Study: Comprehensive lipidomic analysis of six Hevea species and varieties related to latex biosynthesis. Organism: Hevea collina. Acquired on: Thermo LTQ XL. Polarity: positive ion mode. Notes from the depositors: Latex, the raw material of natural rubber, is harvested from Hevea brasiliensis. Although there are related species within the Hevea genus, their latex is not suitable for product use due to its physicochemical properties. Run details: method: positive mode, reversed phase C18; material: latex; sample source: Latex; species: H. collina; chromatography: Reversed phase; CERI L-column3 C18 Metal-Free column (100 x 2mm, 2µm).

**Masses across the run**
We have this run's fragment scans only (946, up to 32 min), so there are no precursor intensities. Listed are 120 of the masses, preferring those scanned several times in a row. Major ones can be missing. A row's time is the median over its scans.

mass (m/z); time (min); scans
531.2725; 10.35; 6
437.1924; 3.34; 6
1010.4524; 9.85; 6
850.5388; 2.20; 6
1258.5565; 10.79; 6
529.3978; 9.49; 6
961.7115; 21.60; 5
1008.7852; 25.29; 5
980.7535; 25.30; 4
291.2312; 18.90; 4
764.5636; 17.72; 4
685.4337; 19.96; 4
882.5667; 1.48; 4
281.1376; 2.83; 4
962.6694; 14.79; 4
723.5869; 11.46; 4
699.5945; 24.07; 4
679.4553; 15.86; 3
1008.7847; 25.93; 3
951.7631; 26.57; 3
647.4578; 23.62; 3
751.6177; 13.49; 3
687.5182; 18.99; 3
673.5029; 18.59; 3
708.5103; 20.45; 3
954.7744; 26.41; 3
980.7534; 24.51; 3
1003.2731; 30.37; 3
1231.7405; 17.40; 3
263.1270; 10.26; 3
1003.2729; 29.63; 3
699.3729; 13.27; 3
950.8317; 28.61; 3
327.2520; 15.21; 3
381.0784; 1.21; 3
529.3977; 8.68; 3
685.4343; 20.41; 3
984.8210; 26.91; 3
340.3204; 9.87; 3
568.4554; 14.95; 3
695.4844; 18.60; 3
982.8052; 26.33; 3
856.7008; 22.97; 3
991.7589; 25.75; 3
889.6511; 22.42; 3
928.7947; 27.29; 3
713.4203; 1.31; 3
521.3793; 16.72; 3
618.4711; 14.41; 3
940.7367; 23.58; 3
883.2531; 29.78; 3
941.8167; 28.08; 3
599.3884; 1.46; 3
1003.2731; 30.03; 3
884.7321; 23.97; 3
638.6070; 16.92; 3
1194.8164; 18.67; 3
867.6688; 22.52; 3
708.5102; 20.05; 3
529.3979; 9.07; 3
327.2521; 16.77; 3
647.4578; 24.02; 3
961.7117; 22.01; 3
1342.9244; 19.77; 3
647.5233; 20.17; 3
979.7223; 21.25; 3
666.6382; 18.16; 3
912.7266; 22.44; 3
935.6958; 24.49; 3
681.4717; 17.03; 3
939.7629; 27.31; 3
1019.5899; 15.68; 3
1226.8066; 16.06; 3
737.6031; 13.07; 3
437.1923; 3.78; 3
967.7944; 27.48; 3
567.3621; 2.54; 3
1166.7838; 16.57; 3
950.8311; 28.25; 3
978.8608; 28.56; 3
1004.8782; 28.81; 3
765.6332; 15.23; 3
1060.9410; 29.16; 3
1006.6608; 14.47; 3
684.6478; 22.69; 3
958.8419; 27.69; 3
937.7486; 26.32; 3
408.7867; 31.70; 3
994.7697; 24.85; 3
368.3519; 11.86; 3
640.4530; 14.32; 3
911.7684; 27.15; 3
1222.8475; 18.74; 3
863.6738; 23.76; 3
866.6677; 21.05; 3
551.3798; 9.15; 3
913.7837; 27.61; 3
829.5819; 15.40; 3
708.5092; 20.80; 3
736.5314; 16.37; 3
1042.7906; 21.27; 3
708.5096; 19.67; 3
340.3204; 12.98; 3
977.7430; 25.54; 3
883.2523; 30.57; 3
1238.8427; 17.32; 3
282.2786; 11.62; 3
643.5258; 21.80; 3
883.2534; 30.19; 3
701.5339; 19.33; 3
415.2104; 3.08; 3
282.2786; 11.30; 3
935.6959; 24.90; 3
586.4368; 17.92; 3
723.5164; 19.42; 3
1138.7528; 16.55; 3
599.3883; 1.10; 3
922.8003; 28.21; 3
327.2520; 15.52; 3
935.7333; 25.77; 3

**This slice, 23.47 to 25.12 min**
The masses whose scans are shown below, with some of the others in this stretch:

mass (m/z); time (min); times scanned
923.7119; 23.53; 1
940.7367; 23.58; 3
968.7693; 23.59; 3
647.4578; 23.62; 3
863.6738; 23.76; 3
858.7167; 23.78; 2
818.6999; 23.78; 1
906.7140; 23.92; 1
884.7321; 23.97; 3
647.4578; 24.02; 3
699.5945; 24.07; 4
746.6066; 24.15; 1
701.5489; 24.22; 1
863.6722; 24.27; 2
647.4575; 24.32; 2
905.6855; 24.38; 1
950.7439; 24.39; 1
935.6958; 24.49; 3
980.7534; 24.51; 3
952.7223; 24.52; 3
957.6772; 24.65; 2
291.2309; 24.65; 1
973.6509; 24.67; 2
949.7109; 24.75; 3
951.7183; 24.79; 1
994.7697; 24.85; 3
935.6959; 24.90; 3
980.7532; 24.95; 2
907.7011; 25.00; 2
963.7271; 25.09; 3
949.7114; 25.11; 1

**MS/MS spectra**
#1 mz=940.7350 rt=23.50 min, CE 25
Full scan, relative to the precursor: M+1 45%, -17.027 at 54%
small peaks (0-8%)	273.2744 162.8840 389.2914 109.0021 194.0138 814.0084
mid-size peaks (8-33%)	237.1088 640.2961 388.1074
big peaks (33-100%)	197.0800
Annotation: Tentative composition C61H98NO6+.
Annotated peaks: 197.0800 C10H13O4+

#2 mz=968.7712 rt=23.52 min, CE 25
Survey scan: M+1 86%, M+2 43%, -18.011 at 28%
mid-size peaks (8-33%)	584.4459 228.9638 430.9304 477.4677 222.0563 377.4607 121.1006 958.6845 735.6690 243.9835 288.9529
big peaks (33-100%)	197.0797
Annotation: Tentative composition C63H102NO6+. A better scan would help confirm this.

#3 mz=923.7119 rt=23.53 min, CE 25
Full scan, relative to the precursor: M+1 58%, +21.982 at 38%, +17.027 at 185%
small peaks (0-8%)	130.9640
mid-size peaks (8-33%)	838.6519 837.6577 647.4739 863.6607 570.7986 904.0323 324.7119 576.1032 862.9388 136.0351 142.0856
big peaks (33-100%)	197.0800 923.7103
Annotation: Tentative composition C61H95O6+.
Annotated peaks: 197.0800 C10H13O4+; 923.7103 C61H95O6+ precursor

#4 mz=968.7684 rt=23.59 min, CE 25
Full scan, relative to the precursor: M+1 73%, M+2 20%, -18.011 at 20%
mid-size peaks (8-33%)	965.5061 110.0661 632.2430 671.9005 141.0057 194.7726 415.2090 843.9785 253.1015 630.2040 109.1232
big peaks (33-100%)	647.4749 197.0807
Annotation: Tentative composition C63H102NO6+. Much of the strong signal is not assigned to this ion.

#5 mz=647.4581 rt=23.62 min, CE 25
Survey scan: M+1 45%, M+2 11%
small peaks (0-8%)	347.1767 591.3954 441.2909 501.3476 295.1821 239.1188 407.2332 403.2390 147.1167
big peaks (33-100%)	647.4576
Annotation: Likely formula C42H63O3P ([M+H]+, ion C42H64O3P+). Class: Benzene and substituted derivatives.
Annotated peaks: 147.1167 C11H15+; 347.1767 C27H23+; 501.3476 C31H50O3P+; 647.4576 C42H64O3P+ precursor

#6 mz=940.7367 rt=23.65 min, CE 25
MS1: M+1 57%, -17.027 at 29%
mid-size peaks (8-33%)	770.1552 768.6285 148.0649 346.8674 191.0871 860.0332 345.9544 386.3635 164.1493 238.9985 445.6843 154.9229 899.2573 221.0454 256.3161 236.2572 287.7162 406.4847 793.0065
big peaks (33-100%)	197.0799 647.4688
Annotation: Tentative composition C61H98NO6+.

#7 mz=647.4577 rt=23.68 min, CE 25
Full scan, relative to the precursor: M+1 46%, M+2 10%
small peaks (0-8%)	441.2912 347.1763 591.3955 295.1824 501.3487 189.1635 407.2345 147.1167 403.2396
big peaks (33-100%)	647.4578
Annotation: Likely formula C42H63O3P ([M+H]+, ion C42H64O3P+).

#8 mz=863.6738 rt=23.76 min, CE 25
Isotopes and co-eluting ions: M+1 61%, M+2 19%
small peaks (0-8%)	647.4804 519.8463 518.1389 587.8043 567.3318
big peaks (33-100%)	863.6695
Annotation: Tentative composition C53H92NaO7+. Another ion of the same compound would help confirm this.

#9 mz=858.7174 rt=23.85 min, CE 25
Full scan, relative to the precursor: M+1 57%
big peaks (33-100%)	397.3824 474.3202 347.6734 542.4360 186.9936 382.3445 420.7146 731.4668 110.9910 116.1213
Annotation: Tentative composition C53H96NO7+. A better scan would help confirm this.

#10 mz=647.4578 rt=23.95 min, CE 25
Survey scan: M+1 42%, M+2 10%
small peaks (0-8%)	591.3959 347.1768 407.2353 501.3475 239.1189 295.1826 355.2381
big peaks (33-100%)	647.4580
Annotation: Likely formula C42H63O3P ([M+H]+, ion C42H64O3P+). Class: Benzene and substituted derivatives.
Annotated peaks: 347.1768 C27H23+; 355.2381 C20H36O3P+; 501.3475 C31H50O3P+; 647.4580 C42H64O3P+ precursor

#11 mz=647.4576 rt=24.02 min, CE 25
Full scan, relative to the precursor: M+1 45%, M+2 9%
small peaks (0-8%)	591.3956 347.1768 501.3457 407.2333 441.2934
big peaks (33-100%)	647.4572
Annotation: The ion is C42H64O3P+.

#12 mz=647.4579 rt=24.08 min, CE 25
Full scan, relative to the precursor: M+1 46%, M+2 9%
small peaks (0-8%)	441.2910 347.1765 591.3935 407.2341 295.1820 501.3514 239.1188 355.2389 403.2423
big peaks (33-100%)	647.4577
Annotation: Likely formula C42H63O3P ([M+H]+, ion C42H64O3P+).

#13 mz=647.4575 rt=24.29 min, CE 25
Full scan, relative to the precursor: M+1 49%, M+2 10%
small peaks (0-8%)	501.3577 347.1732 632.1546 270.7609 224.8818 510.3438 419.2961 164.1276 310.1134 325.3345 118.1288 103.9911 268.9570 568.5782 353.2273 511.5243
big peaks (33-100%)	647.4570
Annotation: Tentative composition C42H64O3P+. A better scan would help confirm this.

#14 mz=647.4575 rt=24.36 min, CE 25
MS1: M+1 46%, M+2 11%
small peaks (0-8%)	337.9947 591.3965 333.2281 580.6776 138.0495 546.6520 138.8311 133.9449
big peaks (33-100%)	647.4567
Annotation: Tentative composition C42H64O3P+. A better scan would help confirm this.

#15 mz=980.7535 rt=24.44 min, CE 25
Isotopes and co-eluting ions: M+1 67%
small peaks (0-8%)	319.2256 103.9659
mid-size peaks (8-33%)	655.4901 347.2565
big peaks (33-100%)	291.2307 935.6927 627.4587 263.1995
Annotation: Tentative composition C60H102NO9+.
Annotated peaks: 263.1995 C17H27O2+; 291.2307 C19H31O2+; 319.2256 C20H31O3+; 347.2565 C22H35O3+; 627.4587 C39H63O6+; 655.4901 C41H67O6+; 935.6927 C58H95O9+ loss of C2H7N
Chance of each structure for C60H98O9 [M+NH4]+: CCCCCc1cc(C)c(CCCCCCCCC(=O)OCC(COC(=O)CCCCCCCCc2oc(CCCCC)cc2C)OC(=O)CCCCCCCCc2oc(CCCCC)cc2C)o1 (in silico): 0.16; none of these: 0.84

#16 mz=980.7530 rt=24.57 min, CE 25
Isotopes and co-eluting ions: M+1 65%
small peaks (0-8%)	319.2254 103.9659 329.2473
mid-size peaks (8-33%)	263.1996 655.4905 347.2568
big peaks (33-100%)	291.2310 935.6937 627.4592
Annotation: Tentative composition C60H102NO9+.
Annotated peaks: 263.1996 C17H27O2+; 291.2310 C19H31O2+; 319.2254 C20H31O3+; 347.2568 C22H35O3+; 627.4592 C39H63O6+; 655.4905 C41H67O6+; 935.6937 C58H95O9+ loss of C2H7N
Chance of each structure for C60H98O9 [M+NH4]+: CCCCCc1cc(C)c(CCCCCCCCC(=O)OCC(COC(=O)CCCCCCCCc2oc(CCCCC)cc2C)OC(=O)CCCCCCCCc2oc(CCCCC)cc2C)o1 (in silico): 0.16; none of these: 0.84

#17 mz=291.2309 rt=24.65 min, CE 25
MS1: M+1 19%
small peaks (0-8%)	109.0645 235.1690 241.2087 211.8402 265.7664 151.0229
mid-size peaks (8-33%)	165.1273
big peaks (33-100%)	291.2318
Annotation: Likely formula C19H30O2 ([M+H]+, ion C19H31O2+).
Annotated peaks: 109.0645 C7H9O+; 165.1273 C11H17O+; 235.1690 C15H23O2+ loss of C4H8; 291.2318 C19H31O2+ precursor

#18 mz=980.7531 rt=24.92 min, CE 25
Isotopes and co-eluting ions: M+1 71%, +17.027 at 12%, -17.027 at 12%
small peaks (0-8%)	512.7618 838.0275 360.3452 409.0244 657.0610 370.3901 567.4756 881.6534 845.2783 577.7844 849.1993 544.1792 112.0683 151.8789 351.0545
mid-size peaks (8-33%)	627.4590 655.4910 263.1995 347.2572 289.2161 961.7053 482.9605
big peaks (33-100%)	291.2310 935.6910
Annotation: Tentative composition C60H102NO9+.
Annotated peaks: 263.1995 C17H27O2+; 291.2310 C19H31O2+; 347.2572 C22H35O3+; 360.3452 C21H46NO3+; 567.4756 C38H63O3+; 627.4590 C39H63O6+; 655.4910 C41H67O6+; 935.6910 C58H95O9+ loss of C2H7N
Chance of each structure for C60H98O9 [M+NH4]+: CCCCCc1cc(C)c(CCCCCCCCC(=O)OCC(COC(=O)CCCCCCCCc2oc(CCCCC)cc2C)OC(=O)CCCCCCCCc2oc(CCCCC)cc2C)o1 (in silico): 0.16; none of these: 0.84

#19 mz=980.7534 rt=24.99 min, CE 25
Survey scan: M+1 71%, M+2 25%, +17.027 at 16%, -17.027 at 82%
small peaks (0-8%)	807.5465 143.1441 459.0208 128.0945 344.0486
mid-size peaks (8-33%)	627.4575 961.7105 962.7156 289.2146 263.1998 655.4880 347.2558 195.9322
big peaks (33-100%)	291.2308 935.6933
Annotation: Tentative composition C60H102NO9+.
Annotated peaks: 263.1998 C17H27O2+; 289.2146 C19H29O2+; 291.2308 C19H31O2+; 347.2558 C22H35O3+; 627.4575 C39H63O6+; 655.4880 C41H67O6+; 935.6933 C58H95O9+ loss of C2H7N; 962.7156 C60H98O9+•
Chance of each structure for C60H98O9 [M+NH4]+: CCCCCc1cc(C)c(CCCCCCCCC(=O)OCC(COC(=O)CCCCCCCCc2oc(CCCCC)cc2C)OC(=O)CCCCCCCCc2oc(CCCCC)cc2C)o1 (in silico): 0.16; none of these: 0.84

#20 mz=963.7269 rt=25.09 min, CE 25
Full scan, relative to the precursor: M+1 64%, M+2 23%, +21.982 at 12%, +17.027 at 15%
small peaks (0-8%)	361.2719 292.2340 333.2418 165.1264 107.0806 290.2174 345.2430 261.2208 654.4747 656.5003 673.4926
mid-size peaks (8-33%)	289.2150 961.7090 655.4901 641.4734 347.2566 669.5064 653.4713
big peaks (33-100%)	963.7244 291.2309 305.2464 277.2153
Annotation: Not annotated.

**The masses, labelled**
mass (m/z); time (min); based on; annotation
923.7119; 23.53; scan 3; tentatively C61H95O6+
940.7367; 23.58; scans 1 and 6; tentatively C61H98NO6+
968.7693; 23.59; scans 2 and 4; tentatively C63H102NO6+
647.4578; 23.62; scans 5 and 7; probably C42H63O3P [M+H]+
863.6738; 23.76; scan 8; tentatively C53H92NaO7+
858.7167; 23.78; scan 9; tentatively C53H96NO7+
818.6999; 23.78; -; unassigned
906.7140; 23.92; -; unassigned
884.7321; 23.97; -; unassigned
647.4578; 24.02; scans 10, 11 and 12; probably C42H63O3P [M+H]+
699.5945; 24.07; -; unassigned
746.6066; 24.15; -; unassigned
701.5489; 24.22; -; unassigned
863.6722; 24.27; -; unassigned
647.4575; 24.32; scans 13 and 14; tentatively C42H64O3P+
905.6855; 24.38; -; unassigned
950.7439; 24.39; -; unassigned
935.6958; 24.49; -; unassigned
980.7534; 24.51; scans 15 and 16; tentatively C60H102NO9+
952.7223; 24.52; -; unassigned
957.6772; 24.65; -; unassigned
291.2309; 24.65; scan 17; probably C19H30O2 [M+H]+
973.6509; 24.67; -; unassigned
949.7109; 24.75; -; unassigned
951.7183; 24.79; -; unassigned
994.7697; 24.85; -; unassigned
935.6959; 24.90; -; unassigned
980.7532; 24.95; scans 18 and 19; tentatively C60H102NO9+
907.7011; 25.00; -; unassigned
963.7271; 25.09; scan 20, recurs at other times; unassigned (perhaps background, or a peak's tail)
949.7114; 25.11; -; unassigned